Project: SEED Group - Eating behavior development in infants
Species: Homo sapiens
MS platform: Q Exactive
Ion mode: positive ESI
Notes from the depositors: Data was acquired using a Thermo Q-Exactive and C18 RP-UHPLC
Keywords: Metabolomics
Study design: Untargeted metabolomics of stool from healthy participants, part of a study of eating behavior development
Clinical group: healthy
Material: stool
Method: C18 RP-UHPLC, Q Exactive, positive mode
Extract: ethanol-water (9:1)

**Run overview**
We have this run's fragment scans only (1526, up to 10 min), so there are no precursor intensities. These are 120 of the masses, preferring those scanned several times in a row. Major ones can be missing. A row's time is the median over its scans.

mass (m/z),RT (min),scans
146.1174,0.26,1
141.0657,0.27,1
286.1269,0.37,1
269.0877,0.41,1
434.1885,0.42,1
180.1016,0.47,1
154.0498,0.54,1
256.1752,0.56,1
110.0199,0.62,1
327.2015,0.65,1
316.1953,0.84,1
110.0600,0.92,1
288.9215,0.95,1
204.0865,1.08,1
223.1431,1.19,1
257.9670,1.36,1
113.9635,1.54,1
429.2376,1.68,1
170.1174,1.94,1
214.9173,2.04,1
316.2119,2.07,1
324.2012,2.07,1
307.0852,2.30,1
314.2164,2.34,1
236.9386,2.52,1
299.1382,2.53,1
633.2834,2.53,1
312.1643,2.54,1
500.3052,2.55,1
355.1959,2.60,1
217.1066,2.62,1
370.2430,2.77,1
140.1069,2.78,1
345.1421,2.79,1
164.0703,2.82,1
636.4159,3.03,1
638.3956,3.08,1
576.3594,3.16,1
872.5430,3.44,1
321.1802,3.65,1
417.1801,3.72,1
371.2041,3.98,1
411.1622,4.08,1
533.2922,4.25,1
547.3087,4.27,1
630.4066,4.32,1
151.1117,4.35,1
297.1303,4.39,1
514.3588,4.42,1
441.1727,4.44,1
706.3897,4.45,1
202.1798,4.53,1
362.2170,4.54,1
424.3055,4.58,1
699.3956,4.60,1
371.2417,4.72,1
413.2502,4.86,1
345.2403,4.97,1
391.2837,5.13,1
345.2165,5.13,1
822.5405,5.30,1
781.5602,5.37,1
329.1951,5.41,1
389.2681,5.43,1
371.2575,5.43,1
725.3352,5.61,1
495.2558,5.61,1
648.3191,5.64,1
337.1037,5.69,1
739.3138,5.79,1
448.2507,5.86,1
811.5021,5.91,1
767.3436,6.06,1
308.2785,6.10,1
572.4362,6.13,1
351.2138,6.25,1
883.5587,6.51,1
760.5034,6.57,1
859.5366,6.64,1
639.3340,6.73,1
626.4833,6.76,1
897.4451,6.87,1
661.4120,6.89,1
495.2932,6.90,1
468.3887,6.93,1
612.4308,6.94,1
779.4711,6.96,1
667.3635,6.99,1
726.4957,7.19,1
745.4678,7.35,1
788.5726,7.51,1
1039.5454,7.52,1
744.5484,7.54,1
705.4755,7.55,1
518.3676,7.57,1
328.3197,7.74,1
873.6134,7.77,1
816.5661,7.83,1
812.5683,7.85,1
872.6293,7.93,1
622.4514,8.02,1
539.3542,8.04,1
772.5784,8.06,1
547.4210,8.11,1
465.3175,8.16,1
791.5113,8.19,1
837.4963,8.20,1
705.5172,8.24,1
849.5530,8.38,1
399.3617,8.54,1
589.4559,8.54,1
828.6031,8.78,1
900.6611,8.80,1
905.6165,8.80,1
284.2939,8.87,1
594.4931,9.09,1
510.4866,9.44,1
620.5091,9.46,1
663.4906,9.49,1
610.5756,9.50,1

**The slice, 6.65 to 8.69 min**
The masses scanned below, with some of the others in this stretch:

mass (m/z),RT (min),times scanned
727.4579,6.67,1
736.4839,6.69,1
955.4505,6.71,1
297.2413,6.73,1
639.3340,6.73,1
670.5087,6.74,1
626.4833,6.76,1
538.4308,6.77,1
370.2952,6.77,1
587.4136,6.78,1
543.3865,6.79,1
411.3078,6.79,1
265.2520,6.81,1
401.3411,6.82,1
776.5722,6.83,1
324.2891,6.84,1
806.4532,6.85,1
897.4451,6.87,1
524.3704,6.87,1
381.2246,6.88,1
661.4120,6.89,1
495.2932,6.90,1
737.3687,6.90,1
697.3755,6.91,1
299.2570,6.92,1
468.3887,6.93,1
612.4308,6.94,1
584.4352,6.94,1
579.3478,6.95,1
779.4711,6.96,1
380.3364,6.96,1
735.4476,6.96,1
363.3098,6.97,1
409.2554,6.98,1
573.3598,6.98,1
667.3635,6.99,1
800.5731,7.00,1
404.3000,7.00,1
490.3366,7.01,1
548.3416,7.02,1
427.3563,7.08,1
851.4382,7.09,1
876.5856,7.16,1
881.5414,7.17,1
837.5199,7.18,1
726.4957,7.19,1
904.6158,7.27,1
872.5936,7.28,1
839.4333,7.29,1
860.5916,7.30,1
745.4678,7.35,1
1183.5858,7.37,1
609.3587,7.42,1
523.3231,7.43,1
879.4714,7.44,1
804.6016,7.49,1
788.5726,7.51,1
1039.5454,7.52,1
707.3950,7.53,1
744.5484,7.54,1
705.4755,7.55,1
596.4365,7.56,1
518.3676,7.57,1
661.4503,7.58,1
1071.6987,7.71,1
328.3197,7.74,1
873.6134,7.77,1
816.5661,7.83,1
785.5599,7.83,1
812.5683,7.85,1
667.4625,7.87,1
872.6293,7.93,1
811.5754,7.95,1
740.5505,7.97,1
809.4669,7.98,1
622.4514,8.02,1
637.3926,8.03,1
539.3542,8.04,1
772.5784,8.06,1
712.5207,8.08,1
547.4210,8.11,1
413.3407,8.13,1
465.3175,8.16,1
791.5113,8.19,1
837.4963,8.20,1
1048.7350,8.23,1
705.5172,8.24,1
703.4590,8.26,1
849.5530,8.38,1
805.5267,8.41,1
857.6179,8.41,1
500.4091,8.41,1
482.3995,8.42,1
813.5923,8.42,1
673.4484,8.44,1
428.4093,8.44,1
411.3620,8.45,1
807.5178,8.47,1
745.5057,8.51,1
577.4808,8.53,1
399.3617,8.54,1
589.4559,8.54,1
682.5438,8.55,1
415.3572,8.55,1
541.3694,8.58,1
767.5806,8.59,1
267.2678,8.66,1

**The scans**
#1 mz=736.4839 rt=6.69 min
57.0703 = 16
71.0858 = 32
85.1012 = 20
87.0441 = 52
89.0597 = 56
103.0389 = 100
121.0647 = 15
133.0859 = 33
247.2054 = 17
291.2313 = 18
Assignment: C37H70NO13+; most likely C37H66O13 as [M+NH4]+. No structure assigned. Confidence 0.98. Likely class: Phenol ethers.
Possible structures for C37H66O13 [M+NH4]+ (probability): 0.45 CCCCCCCCCc1ccc(OCCOCCOCCOCCOCCOCCOCCOCCOCCOCCOCC(=O)O)cc1 | 0.07 CCC(C)CCC(CC)c1ccc(OCCOCCOCCOCCOCCOCCOCCOCCOCCOCCOCC(=O)O)cc1 | 0.48 none of these
Peak formulas, by exact mass: 291.2313 C19H31O2+ | 247.2054 C17H27O+ | 121.0647 C8H9O+ | 103.0389 C4H7O3+ | 89.0597 C4H9O2+ | 87.0441 C4H7O2+ | 85.1012 C6H13+ | 71.0858 C5H11+ | 57.0703 C4H9+

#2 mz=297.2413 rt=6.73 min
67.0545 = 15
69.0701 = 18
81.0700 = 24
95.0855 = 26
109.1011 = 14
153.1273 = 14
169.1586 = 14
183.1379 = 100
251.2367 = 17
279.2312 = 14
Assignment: The ion is C18H33O3+. Confidence 1.00.
Peak formulas, by exact mass: 279.2312 C18H31O2+ | 251.2367 C17H31O+ | 183.1379 C11H19O2+ | 169.1586 C11H21O+ | 153.1273 C10H17O+ | 109.1011 C8H13+ | 95.0855 C7H11+ | 81.0700 C6H9+ | 69.0701 C5H9+ | 67.0545 C5H7+

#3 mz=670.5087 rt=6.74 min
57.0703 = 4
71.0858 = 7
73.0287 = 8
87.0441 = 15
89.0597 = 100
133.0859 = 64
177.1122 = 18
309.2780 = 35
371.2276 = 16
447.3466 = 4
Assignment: C34H72NO11+; most likely C34H68O11 as [M+NH4]+. No structure assigned. Confidence 0.79.
Peak formulas, by exact mass: 371.2276 C16H35O9+ | 309.2780 C20H37O2+ | 177.1122 C8H17O4+ | 89.0597 C4H9O2+ | 87.0441 C4H7O2+ | 73.0287 C3H5O2+ | 71.0858 C5H11+ | 57.0703 C4H9+

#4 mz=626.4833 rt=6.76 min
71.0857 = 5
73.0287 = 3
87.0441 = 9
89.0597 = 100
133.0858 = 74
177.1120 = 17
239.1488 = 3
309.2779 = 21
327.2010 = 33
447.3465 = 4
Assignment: Best ion formula, uncertain: C32H68NO10+. Confidence 0.60.
Peak formulas, by exact mass: 327.2010 C14H31O8+ | 309.2779 C20H37O2+ | 177.1120 C8H17O4+ | 89.0597 C4H9O2+ | 87.0441 C4H7O2+ | 71.0857 C5H11+

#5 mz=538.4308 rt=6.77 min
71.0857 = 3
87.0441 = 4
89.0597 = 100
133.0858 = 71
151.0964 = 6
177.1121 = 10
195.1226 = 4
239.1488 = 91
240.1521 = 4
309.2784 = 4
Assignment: C28H60NO8+; most likely C28H56O8 as [M+NH4]+. No structure assigned. Confidence 0.98.
Peak formulas, by exact mass: 239.1488 C10H23O6+ | 195.1226 C8H19O5+ | 151.0964 C6H15O4+

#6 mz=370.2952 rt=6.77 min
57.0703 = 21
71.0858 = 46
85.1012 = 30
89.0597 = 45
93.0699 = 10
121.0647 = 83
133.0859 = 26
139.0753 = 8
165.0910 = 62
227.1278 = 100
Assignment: C21H40NO4+; most likely C21H36O4 as [M+NH4]+. No structure assigned. Confidence 0.97. Likely class: Phenol ethers.
Possible structures for C21H36O4 [M+NH4]+ (probability): 0.29 CCCCCCC(C)(C)c1ccc(OCCOCCOCCO)cc1 | 0.71 none of these
Peak formulas, by exact mass: 227.1278 C12H19O4+ | 165.0910 C10H13O2+ | 139.0753 C8H11O2+ | 121.0647 C8H9O+ | 93.0699 C7H9+ | 85.1012 C6H13+ | 71.0858 C5H11+ | 57.0703 C4H9+

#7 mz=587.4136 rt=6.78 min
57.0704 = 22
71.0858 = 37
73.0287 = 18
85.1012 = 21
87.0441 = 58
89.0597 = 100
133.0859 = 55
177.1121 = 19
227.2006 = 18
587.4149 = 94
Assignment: Best ion formula, uncertain: C30H60NaO9+. This ion alone may not settle the call. Confidence 0.77.
Peak formulas, by exact mass: 587.4149 C30H60NaO9+ precursor | 227.2006 C14H27O2+ | 177.1121 C8H17O4+ | 89.0597 C4H9O2+ | 87.0441 C4H7O2+ | 85.1012 C6H13+ | 73.0287 C3H5O2+ | 71.0858 C5H11+ | 57.0704 C4H9+

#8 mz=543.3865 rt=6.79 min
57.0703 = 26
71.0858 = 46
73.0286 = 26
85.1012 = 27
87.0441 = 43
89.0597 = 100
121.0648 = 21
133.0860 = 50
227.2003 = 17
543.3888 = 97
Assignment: Appears at about the same time as scan 5, and the two masses fit one molecule, C28H56O8, as [M+NH4]+ there and [M+Na]+ here. The ion is then C28H56NaO8+.
Peak formulas, by exact mass: 543.3888 C28H56NaO8+ precursor | 227.2003 C14H27O2+ | 121.0648 C8H9O+ | 87.0441 C4H7O2+ | 85.1012 C6H13+ | 73.0286 C3H5O2+ | 71.0858 C5H11+ | 57.0703 C4H9+

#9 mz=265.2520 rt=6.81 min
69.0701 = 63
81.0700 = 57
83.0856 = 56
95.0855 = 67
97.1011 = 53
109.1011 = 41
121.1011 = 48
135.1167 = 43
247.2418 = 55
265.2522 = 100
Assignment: The ion is C18H33O+. Confidence 1.00. Likely class: Fatty Acyls.
Peak formulas, by exact mass: 265.2522 C18H33O+ precursor | 247.2418 C18H31+ | 135.1167 C10H15+ | 121.1011 C9H13+ | 109.1011 C8H13+ | 97.1011 C7H13+ | 95.0855 C7H11+ | 83.0856 C6H11+ | 81.0700 C6H9+ | 69.0701 C5H9+

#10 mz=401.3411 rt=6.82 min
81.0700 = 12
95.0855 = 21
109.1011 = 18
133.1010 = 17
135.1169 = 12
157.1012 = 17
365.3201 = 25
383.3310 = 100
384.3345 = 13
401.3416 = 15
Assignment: The ion is C27H45O2+. Confidence 0.99. Likely class: Steroids and steroid derivatives.
Peak formulas, by exact mass: 401.3416 C27H45O2+ precursor | 383.3310 C27H43O+ | 365.3201 C27H41+ | 157.1012 C12H13+ | 135.1169 C10H15+ | 109.1011 C8H13+ | 95.0855 C7H11+ | 81.0700 C6H9+

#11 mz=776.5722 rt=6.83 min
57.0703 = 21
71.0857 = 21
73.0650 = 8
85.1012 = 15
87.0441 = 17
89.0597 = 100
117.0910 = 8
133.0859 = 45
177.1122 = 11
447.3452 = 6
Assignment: C38H82NO14+; most likely C38H78O14 as [M+NH4]+. No structure assigned. Confidence 0.91. Likely class: Organooxygen compounds.
Possible structures for C38H78O14 [M+NH4]+ (probability): 0.47 CCCCCCCCCCCCOCCOCCOCCOCCOCCOCCOCCOCCOCCOCCOCCOCCOCCO | 0.53 none of these
Peak formulas, by exact mass: 177.1122 C8H17O4+ | 117.0910 C6H13O2+ | 89.0597 C4H9O2+ | 87.0441 C4H7O2+ | 85.1012 C6H13+ | 73.0650 C4H9O+ | 71.0857 C5H11+ | 57.0703 C4H9+

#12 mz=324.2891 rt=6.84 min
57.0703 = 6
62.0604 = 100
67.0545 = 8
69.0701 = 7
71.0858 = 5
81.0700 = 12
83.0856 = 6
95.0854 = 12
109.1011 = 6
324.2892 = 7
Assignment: Lipid NAE 18:2 (C20H37NO2, [M+H]+); chains and positions are not fixed. Confidence 0.97.
Peak formulas, by exact mass: 324.2892 C20H38NO2+ precursor | 109.1011 C8H13+ | 95.0854 C7H11+ | 83.0856 C6H11+ | 81.0700 C6H9+ | 71.0858 C5H11+ | 69.0701 C5H9+ | 67.0545 C5H7+ | 62.0604 C2H8NO+ | 57.0703 C4H9+

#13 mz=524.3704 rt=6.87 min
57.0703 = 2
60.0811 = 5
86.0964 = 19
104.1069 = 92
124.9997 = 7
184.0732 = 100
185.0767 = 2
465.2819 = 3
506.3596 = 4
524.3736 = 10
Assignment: lysophosphatidylcholine; LPC 18:0; C26H54NO7P; [M+H]+. The spectrum gives chain length, not branching or attachment site.
Peak formulas, by exact mass: 524.3736 C26H55NO7P+ precursor | 506.3596 C26H53NO6P+ | 184.0732 C5H15NO4P+ | 124.9997 C2H6O4P+ | 104.1069 C5H14NO+ | 86.0964 C5H12N+ | 60.0811 C3H10N+

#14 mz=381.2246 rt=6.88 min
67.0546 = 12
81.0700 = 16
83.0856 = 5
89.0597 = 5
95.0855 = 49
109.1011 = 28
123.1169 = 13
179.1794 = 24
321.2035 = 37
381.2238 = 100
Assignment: C19H34NaO6+; most likely C19H34O6 as [M+Na]+. No structure assigned. Confidence 0.97.
Possible structures for C19H34O6 [M+Na]+ (probability): 0.10 CCCCCCCCCCC(OC(C)=O)C(COC(C)=O)OC(C)=O (in silico) | 0.07 (8,10-diacetyloxy-5,7,9-trimethyldecyl) acetate, CC(=O)OCCCCC(C)CC(C)C(OC(C)=O)C(C)COC(C)=O | 0.03 2,2-bis(acetyloxymethyl)undecyl acetate, CCCCCCCCCC(COC(C)=O)(COC(C)=O)COC(C)=O | 0.80 none of these
Peak formulas, by exact mass: 381.2238 C19H34NaO6+ precursor | 321.2035 C17H30NaO4+ | 179.1794 C13H23+ | 123.1169 C9H15+ | 109.1011 C8H13+ | 95.0855 C7H11+ | 89.0597 C4H9O2+ | 83.0856 C6H11+ | 81.0700 C6H9+ | 67.0546 C5H7+

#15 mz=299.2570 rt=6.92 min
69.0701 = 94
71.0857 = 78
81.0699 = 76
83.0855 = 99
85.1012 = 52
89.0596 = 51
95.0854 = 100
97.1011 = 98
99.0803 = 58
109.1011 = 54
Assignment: The ion is C18H35O3+. Confidence 1.00.
Peak formulas, by exact mass: 109.1011 C8H13+ | 99.0803 C6H11O+ | 97.1011 C7H13+ | 95.0854 C7H11+ | 85.1012 C6H13+ | 83.0855 C6H11+ | 81.0699 C6H9+ | 71.0857 C5H11+ | 69.0701 C5H9+

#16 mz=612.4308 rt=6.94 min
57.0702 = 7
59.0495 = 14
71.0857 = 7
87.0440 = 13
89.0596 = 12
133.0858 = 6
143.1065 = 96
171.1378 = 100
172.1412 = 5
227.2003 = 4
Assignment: C30H62NO11+; most likely C30H58O11 as [M+NH4]+. No structure assigned. Confidence 0.99. Likely class: Fatty Acyls.
Possible structures for C30H58O11 [M+NH4]+ (probability): 0.23 CCCCCC(=O)OCCOCCOCCOCCOCCOCCOCCOCCOC(=O)C(CC)CCCC | 0.20 CCCCCCCC(=O)OCCOCCOCCOCCOCCOCCOCCOCCOC(=O)CCCCC | 0.57 none of these
Peak formulas, by exact mass: 171.1378 C10H19O2+ | 143.1065 C8H15O2+ | 89.0596 C4H9O2+ | 87.0440 C4H7O2+ | 71.0857 C5H11+ | 59.0495 C3H7O+ | 57.0702 C4H9+

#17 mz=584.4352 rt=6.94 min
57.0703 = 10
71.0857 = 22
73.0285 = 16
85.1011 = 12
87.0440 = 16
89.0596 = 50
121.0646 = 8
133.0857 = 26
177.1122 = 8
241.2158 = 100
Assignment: C29H62NO10+; most likely C29H58O10 as [M+NH4]+. No structure assigned. Confidence 0.96. Likely class: Fatty Acyls.
Possible structures for C29H58O10 [M+NH4]+ (probability): 0.25 CC(C)CCCCCCCCCC(=O)OCCOCCOCCOCCOCCOCCOCCOCCO | 0.12 CCCCCCCCCCCCC(=O)OCCOCCOCCOCCOCCOCCOCCOCCO (in silico) | 0.63 none of these
Peak formulas, by exact mass: 241.2158 C15H29O2+ | 177.1122 C8H17O4+ | 121.0646 C8H9O+ | 89.0596 C4H9O2+ | 87.0440 C4H7O2+ | 85.1011 C6H13+ | 73.0285 C3H5O2+ | 71.0857 C5H11+ | 57.0703 C4H9+

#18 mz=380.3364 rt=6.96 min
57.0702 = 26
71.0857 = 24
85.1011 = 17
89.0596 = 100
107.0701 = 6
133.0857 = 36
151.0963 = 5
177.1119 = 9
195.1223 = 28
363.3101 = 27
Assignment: [M+NH4]+ of C20H42O5; probably 3,6,9,12-Tetraoxatetracosan-1-ol, CCCCCCCCCCCCOCCOCCOCCOCCO or a near isomer. Confidence 0.80. Likely class: Organooxygen compounds.
Peak formulas, by exact mass: 363.3101 C20H43O5+ | 195.1223 C8H19O5+ | 151.0963 C6H15O4+ | 107.0701 C4H11O3+ | 85.1011 C6H13+ | 71.0857 C5H11+ | 57.0702 C4H9+

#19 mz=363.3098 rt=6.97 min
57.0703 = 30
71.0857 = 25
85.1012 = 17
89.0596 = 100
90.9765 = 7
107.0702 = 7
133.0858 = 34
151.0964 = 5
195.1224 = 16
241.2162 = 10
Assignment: Elutes with scan 18, and together they fit one molecule, C20H42O5, as [M+NH4]+ there and [M+H]+ here. Level 3: C20H42O5 | [M+H]+ | 3,6,9,12-Tetraoxatetracosan-1-ol or isomer | CCCCCCCCCCCCOCCOCCOCCOCCO Branching and double-bond position are not determined by this spectrum.
Peak formulas, by exact mass: 195.1224 C8H19O5+ | 151.0964 C6H15O4+ | 107.0702 C4H11O3+ | 85.1012 C6H13+ | 71.0857 C5H11+ | 57.0703 C4H9+

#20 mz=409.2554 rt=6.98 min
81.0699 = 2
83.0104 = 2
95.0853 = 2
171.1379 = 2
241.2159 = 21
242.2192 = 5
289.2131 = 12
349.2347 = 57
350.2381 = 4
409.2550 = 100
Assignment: C21H38NaO6+; most likely C21H38O6 as [M+Na]+. No structure assigned. Confidence 0.99.
Peak formulas, by exact mass: 409.2550 C21H38NaO6+ precursor | 349.2347 C19H34NaO4+ | 289.2131 C17H30NaO2+ | 241.2159 C15H29O2+ | 81.0699 C6H9+

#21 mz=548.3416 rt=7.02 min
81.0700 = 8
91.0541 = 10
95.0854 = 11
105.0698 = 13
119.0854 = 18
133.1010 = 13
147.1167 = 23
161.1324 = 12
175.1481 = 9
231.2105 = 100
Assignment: Best ion formula, uncertain: C27H50NO10+. Confidence 0.56.
Peak formulas, by exact mass: 231.2105 C17H27+ | 175.1481 C13H19+ | 161.1324 C12H17+ | 147.1167 C11H15+ | 119.0854 C9H11+ | 105.0698 C8H9+ | 95.0854 C7H11+ | 91.0541 C7H7+ | 81.0700 C6H9+

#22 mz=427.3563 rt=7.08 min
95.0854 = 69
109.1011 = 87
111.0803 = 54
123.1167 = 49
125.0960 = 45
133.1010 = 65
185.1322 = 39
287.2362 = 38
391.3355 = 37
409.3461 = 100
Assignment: The ion is C29H47O2+. Confidence 0.99.
Peak formulas, by exact mass: 409.3461 C29H45O+ | 391.3355 C29H43+ | 287.2362 C20H31O+ | 185.1322 C14H17+ | 125.0960 C8H13O+ | 123.1167 C9H15+ | 111.0803 C7H11O+ | 109.1011 C8H13+ | 95.0854 C7H11+

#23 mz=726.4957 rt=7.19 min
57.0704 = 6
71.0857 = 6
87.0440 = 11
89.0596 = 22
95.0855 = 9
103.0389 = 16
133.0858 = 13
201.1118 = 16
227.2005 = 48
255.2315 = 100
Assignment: C36H72NO13+; most likely C36H68O13 as [M+NH4]+. No structure assigned. Confidence 0.96.
Peak formulas, by exact mass: 255.2315 C16H31O2+ | 227.2005 C14H27O2+ | 201.1118 C10H17O4+ | 103.0389 C4H7O3+ | 95.0855 C7H11+ | 89.0596 C4H9O2+ | 87.0440 C4H7O2+ | 71.0857 C5H11+ | 57.0704 C4H9+

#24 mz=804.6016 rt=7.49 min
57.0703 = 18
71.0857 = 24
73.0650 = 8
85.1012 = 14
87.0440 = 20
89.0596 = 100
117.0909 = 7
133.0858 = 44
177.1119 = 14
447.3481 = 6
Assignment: C40H86NO14+; most likely C40H82O14 as [M+NH4]+. No structure assigned. Confidence 0.93. Likely class: Organooxygen compounds.
Possible structures for C40H82O14 [M+NH4]+ (probability): 0.51 CCCCCCCCCCCCCCOCCOCCOCCOCCOCCOCCOCCOCCOCCOCCOCCOCCOCCO | 0.49 none of these
Peak formulas, by exact mass: 177.1119 C8H17O4+ | 117.0909 C6H13O2+ | 89.0596 C4H9O2+ | 87.0440 C4H7O2+ | 85.1012 C6H13+ | 73.0650 C4H9O+ | 71.0857 C5H11+ | 57.0703 C4H9+

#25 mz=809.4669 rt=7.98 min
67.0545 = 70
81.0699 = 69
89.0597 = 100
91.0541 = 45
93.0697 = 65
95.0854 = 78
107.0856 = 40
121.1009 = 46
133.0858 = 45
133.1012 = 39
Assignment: C43H69O14+ fits the precursor's mass; [M+H]+ of C43H68O14. Structure not assigned.
Peak formulas, by exact mass: 121.1009 C9H13+ | 107.0856 C8H11+ | 95.0854 C7H11+ | 93.0697 C7H9+ | 91.0541 C7H7+ | 89.0597 C4H9O2+ | 81.0699 C6H9+ | 67.0545 C5H7+

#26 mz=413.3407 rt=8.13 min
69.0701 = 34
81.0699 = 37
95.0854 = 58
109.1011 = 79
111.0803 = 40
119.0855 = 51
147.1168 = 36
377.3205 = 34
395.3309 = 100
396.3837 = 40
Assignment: C28H45O2+; most likely C28H44O2 as [M+H]+. No structure assigned. Confidence 0.86.
Peak formulas, by exact mass: 395.3309 C28H43O+ | 377.3205 C28H41+ | 147.1168 C11H15+ | 119.0855 C9H11+ | 111.0803 C7H11O+ | 109.1011 C8H13+ | 95.0854 C7H11+ | 81.0699 C6H9+ | 69.0701 C5H9+

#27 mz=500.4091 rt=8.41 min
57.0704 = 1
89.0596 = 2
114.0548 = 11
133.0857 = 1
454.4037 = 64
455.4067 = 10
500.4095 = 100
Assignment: C32H54NO3+; most likely C32H53NO3 as [M+H]+. No structure assigned. Confidence 0.71. Likely class: Steroids and steroid derivatives.
Possible structures for C32H53NO3 [M+H]+ (probability): 0.07 CC(C)CCCC(C)C1CCC2C3CC=C4CC(N5CC(O)CC5C(=O)O)CCC4(C)C3CCC12C | 0.06 CC(C)CCCC(C)C1CCC2C3CC=C4CC(O)(C(O)C5NCCC5=O)CCC4(C)C3CCC12C | 0.03 CC(C)CCCC(C)C1CCC2C3C(=O)CC4CC(N5CCCC5C(=O)O)CCC4(C)C3CCC12C (in silico) | 0.84 none of these
Peak formulas, by exact mass: 500.4095 C32H54NO3+ precursor | 454.4037 C31H52NO+ | 114.0548 C5H8NO2+

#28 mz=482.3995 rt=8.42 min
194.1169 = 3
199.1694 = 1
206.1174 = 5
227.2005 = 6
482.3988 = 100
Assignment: Best ion formula, uncertain: C32H52NO2+. This ion alone may not settle the call. Confidence 0.63.
Peak formulas, by exact mass: 482.3988 C32H52NO2+ precursor | 227.2005 C14H27O2+ | 206.1174 C12H16NO2+ | 199.1694 C12H23O2+ | 194.1169 C11H16NO2+

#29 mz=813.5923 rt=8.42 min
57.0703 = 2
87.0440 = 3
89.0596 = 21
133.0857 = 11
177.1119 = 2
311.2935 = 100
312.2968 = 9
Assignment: Tentatively CCCCCCCCCCCCCCCCCC(=O)OCCOCCOCCOCCOCCOCCOCCOCCOCCOCCOCCOCCO or a related isomer (C42H84O14, [M+H]+). Confidence 0.68. Likely class: Fatty Acyls.
Peak formulas, by exact mass: 311.2935 C20H39O2+ | 89.0596 C4H9O2+

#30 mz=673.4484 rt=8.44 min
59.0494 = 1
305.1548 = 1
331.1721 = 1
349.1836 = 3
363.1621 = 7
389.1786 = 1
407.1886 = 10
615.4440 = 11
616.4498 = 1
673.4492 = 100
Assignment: Tentatively CCCCCCCCCCCCCCCCCC(=O)OCCOCCOCCOCCOCCOCCOCCOCC(=O)O or a related isomer (C34H66O11, [M+Na]+). Confidence 0.64. Likely class: Carboxylic acids and derivatives.
Peak formulas, by exact mass: 673.4492 C34H66NaO11+ precursor | 407.1886 C16H32NaO10+ | 389.1786 C16H30NaO9+ | 363.1621 C14H28NaO9+ | 349.1836 C14H30NaO8+ | 331.1721 C14H28NaO7+ | 305.1548 C21H21O2+ | 59.0494 C3H7O+

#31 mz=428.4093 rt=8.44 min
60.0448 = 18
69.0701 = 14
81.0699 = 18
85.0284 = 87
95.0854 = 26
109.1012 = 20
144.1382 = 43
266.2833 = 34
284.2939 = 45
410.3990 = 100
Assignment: Tentatively the lipid Cer 26:0;O2 (C26H53NO3, [M+H]+). Confidence 0.60.
Peak formulas, by exact mass: 410.3990 C26H52NO2+ | 284.2939 C18H38NO+ | 266.2833 C18H36N+ | 144.1382 C8H18NO+ | 109.1012 C8H13+ | 95.0854 C7H11+ | 85.0284 C4H5O2+ | 81.0699 C6H9+ | 69.0701 C5H9+ | 60.0448 C2H6NO+

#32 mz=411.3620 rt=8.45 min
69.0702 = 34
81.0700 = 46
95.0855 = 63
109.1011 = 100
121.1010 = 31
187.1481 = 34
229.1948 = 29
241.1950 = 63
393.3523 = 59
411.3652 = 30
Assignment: The ion is C29H47O+. Confidence 0.96. Likely class: Steroids and steroid derivatives. This scan alone may not settle the call.
Peak formulas, by exact mass: 411.3652 C29H47O+ precursor | 393.3523 C29H45+ | 241.1950 C18H25+ | 229.1948 C17H25+ | 187.1481 C14H19+ | 121.1010 C9H13+ | 109.1011 C8H13+ | 95.0855 C7H11+ | 81.0700 C6H9+ | 69.0702 C5H9+

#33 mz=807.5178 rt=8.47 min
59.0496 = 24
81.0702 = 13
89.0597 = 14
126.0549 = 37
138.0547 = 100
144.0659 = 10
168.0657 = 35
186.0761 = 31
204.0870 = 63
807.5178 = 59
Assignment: Small ions: 168.0657 C8H10NO3+, 144.0659 C6H10NO3+, 138.0547 C7H8NO2+, 126.0549 C6H8NO2+, 89.0597 C4H9O2+, 81.0702 C6H9+, 59.0496 C3H7O+.

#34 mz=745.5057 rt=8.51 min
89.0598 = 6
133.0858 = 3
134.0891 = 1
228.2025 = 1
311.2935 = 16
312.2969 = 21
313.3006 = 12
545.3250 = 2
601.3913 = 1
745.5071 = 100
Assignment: Best ion formula, uncertain: C38H74NaO12+.

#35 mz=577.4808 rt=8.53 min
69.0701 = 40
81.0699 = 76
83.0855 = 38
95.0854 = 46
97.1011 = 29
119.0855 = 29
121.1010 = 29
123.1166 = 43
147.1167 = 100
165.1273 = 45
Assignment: Best ion formula, uncertain: C36H65O5+. This spectrum alone may not be enough to confirm it. Confidence 0.61.
Peak formulas, by exact mass: 165.1273 C11H17O+ | 147.1167 C11H15+ | 123.1166 C9H15+ | 121.1010 C9H13+ | 119.0855 C9H11+ | 97.1011 C7H13+ | 95.0854 C7H11+ | 83.0855 C6H11+ | 81.0699 C6H9+ | 69.0701 C5H9+

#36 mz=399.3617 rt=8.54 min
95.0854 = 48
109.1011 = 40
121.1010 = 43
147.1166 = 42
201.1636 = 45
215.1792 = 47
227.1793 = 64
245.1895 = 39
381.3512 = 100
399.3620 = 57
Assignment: Neutral losses: H2O to 381.3512. Small ions: 147.1166 C11H15+, 121.1010 C9H13+, 109.1011 C8H13+, 95.0854 C7H11+.

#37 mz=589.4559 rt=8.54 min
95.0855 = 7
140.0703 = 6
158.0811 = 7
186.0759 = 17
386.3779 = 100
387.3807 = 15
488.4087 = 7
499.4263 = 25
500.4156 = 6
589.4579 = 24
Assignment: Best ion formula, uncertain: C35H61N2O5+. Confidence 0.63.
Peak formulas, by exact mass: 589.4579 C35H61N2O5+ precursor | 499.4263 C32H55N2O2+ | 488.4087 C31H54NO3+ | 386.3779 C27H48N+ | 186.0759 C8H12NO4+ | 158.0811 C7H12NO3+ | 140.0703 C7H10NO2+ | 95.0855 C7H11+

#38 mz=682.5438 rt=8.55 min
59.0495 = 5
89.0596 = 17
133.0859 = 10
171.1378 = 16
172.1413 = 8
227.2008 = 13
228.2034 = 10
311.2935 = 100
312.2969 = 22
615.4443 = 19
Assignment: Small ions: 171.1378 C10H19O2+, 89.0596 C4H9O2+, 59.0495 C3H7O+. Possible markers: 89.0596 (polyethylene glycol unit).

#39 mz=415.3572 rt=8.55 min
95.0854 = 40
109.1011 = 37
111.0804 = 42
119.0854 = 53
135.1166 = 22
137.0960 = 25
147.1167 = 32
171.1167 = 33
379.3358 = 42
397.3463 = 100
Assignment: The ion is C28H47O2+. Confidence 1.00. Likely class: Steroids and steroid derivatives.
Peak formulas, by exact mass: 397.3463 C28H45O+ | 379.3358 C28H43+ | 171.1167 C13H15+ | 147.1167 C11H15+ | 137.0960 C9H13O+ | 135.1166 C10H15+ | 119.0854 C9H11+ | 111.0804 C7H11O+ | 109.1011 C8H13+ | 95.0854 C7H11+

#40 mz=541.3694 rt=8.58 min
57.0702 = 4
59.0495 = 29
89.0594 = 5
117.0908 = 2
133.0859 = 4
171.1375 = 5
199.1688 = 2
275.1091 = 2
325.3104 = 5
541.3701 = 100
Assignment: Tentatively CCCCCCCCCCCCCCCCCC(=O)OCCOCCOCCOCCOCC(=O)O or a related isomer (C28H54O8, [M+Na]+). This scan alone may not settle the call. Confidence 0.68.
Peak formulas, by exact mass: 541.3701 C28H54NaO8+ precursor | 325.3104 C21H41O2+ | 275.1091 C10H20NaO7+ | 199.1688 C12H23O2+ | 171.1375 C10H19O2+ | 117.0908 C6H13O2+ | 59.0495 C3H7O+ | 57.0702 C4H9+

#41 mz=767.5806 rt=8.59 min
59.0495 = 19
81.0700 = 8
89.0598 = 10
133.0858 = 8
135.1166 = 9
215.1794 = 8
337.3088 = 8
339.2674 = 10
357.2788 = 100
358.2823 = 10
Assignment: Tentatively CC(CCC(=O)OC1CCC2(C)C(CCC3C2CC(O)C2(C)C(C(C)CCC(=O)O)CCC32)C1)C1CCC2C3CCC4CC(O)CCC4(C)C3CC(O)C12C or a related isomer (C48H78O7, [M+H]+). Confidence 0.51. Likely class: Steroids and steroid derivatives.
Peak formulas, by exact mass: 357.2788 C24H37O2+ | 339.2674 C24H35O+ | 337.3088 C22H41O2+ | 215.1794 C16H23+ | 135.1166 C10H15+ | 81.0700 C6H9+ | 59.0495 C3H7O+

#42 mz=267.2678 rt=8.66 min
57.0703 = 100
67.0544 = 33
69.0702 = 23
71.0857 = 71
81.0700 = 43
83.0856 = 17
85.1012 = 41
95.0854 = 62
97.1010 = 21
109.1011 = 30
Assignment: The ion is C18H35O+. Confidence 1.00. Likely class: Fatty Acyls.
Peak formulas, by exact mass: 109.1011 C8H13+ | 97.1010 C7H13+ | 95.0854 C7H11+ | 85.1012 C6H13+ | 83.0856 C6H11+ | 81.0700 C6H9+ | 71.0857 C5H11+ | 69.0702 C5H9+ | 67.0544 C5H7+ | 57.0703 C4H9+

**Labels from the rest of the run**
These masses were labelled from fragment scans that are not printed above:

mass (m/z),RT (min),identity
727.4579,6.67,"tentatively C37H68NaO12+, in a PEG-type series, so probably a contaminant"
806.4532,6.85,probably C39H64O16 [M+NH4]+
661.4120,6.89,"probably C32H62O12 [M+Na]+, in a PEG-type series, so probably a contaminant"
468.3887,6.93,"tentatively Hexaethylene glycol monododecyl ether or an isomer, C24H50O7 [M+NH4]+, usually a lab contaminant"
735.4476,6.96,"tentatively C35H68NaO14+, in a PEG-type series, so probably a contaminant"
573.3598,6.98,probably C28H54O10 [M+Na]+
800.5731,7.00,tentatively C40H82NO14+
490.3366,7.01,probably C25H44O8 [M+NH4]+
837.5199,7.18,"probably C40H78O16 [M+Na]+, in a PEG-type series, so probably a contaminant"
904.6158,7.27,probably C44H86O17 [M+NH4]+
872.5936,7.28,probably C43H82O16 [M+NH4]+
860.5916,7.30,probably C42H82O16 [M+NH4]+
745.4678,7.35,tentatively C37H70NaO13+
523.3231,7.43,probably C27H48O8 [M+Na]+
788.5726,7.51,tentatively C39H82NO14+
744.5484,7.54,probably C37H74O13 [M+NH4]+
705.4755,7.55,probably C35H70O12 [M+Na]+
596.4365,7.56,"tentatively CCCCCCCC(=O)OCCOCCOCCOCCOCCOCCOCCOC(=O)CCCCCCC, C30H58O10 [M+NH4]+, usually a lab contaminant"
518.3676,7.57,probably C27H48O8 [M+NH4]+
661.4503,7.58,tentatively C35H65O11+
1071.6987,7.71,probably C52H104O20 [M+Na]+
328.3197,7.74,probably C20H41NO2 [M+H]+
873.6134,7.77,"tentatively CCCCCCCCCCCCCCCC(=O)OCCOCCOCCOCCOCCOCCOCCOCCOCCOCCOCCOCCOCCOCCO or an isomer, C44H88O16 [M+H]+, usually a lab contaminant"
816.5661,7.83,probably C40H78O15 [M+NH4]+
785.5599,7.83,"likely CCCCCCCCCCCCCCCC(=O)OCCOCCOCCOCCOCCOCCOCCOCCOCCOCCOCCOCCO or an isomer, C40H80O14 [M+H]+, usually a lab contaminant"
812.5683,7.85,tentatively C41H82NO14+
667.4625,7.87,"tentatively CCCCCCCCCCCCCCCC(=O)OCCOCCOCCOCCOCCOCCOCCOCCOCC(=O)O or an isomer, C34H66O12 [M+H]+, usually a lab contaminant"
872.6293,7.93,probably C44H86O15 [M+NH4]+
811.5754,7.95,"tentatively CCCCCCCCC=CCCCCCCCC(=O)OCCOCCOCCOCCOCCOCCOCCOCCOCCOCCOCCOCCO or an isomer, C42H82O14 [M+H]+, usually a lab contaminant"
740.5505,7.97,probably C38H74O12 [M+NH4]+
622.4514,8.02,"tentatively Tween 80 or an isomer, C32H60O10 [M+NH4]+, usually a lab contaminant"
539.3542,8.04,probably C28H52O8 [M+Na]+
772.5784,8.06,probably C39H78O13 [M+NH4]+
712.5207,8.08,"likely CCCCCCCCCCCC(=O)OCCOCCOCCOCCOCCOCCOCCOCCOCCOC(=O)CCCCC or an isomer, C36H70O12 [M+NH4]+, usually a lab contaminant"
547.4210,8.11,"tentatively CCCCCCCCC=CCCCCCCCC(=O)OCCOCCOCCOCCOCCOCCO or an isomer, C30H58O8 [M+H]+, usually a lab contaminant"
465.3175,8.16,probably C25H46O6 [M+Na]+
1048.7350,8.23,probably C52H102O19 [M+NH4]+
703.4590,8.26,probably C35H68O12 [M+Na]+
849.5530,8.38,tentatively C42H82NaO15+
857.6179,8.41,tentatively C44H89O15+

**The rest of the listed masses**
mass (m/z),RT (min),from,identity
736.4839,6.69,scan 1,probably C37H66O13 [M+NH4]+
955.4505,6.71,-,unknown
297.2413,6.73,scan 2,C18H33O3+
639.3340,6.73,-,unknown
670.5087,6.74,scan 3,probably C34H68O11 [M+NH4]+
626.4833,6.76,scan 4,tentatively C32H68NO10+
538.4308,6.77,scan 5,probably C28H56O8 [M+NH4]+
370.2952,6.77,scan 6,"probably C21H36O4 [M+NH4]+, in a PEG-type series, so probably a contaminant"
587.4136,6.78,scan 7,tentatively C30H60NaO9+
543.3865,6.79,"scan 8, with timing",probably [M+Na]+ of the molecule that gives 538.4308 (C28H56O8)
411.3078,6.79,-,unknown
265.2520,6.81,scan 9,C18H33O+
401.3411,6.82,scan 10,C27H45O2+
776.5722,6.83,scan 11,probably C38H78O14 [M+NH4]+
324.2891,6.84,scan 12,"NAE 18:2, C20H37NO2 [M+H]+"
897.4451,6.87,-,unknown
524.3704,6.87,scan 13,"LPC 18:0, C26H54NO7P [M+H]+"
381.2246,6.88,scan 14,probably C19H34O6 [M+Na]+
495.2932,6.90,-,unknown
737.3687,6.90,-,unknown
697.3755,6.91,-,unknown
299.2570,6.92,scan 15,C18H35O3+
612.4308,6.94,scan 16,probably C30H58O11 [M+NH4]+
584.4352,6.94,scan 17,probably C29H58O10 [M+NH4]+
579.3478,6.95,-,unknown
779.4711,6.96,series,"probably a PEG-type polymer or detergent, in a series with steps of C2H4O"
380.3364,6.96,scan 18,"likely 3,6,9,12-Tetraoxatetracosan-1-ol or an isomer, C20H42O5 [M+NH4]+, usually a lab contaminant"
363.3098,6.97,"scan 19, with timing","probably [M+H]+ of the molecule that gives 380.3364 (likely 3,6,9,12-Tetraoxatetracosan-1-ol or an isomer), usually a lab contaminant"
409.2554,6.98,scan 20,probably C21H38O6 [M+Na]+
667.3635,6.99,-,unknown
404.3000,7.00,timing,probably [M+NH4]+ of the molecule that gives 409.2554 (C21H38O6)
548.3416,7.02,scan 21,tentatively C27H50NO10+
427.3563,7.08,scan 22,C29H47O2+
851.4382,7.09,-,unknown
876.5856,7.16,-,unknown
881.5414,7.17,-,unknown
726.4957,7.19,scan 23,probably C36H68O13 [M+NH4]+
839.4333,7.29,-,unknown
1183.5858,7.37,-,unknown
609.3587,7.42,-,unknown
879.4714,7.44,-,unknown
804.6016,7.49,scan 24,probably C40H82O14 [M+NH4]+
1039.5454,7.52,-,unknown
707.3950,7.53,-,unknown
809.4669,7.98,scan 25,probably C43H68O14 [M+H]+
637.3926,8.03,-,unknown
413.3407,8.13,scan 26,probably C28H44O2 [M+H]+
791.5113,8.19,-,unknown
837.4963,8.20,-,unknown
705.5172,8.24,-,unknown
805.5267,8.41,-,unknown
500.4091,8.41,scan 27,probably C32H53NO3 [M+H]+
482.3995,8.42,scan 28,tentatively C32H52NO2+
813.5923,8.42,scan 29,"tentatively CCCCCCCCCCCCCCCCCC(=O)OCCOCCOCCOCCOCCOCCOCCOCCOCCOCCOCCOCCO or an isomer, C42H84O14 [M+H]+, usually a lab contaminant"
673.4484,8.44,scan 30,"tentatively CCCCCCCCCCCCCCCCCC(=O)OCCOCCOCCOCCOCCOCCOCCOCC(=O)O or an isomer, C34H66O11 [M+Na]+, usually a lab contaminant"
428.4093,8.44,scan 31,"tentatively Cer 26:0;O2, C26H53NO3 [M+H]+"
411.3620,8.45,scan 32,probably C29H47O+
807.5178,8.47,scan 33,unknown
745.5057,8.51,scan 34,tentatively C38H74NaO12+
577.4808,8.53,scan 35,tentatively C36H65O5+
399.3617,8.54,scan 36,unknown
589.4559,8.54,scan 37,tentatively C35H61N2O5+
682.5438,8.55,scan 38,unknown
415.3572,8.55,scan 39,C28H47O2+
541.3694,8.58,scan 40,"tentatively CCCCCCCCCCCCCCCCCC(=O)OCCOCCOCCOCCOCC(=O)O or an isomer, C28H54O8 [M+Na]+, usually a lab contaminant"
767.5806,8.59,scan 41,"tentatively CC(CCC(=O)OC1CCC2(C)C(CCC3C2CC(O)C2(C)C(C(C)CCC(=O)O)CCC32)C1)C1CCC2C3CCC4CC(O)CCC4(C)C3CC(O)C12C or an isomer, C48H78O7 [M+H]+"
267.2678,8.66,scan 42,C18H35O+

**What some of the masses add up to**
- At 6.77 min, 2 masses probably come from one molecule, C28H56O8: 538.4308 [M+NH4]+ and 543.3865 [M+Na]+.
- At 6.96 min, 2 masses probably come from one molecule, likely 3,6,9,12-Tetraoxatetracosan-1-ol or an isomer (C20H42O5), usually a lab contaminant: 380.3364 [M+NH4]+ and 363.3098 [M+H]+.
- At 6.98 min, 2 masses probably come from one molecule, C21H38O6: 409.2554 [M+Na]+ and 404.3000 [M+NH4]+.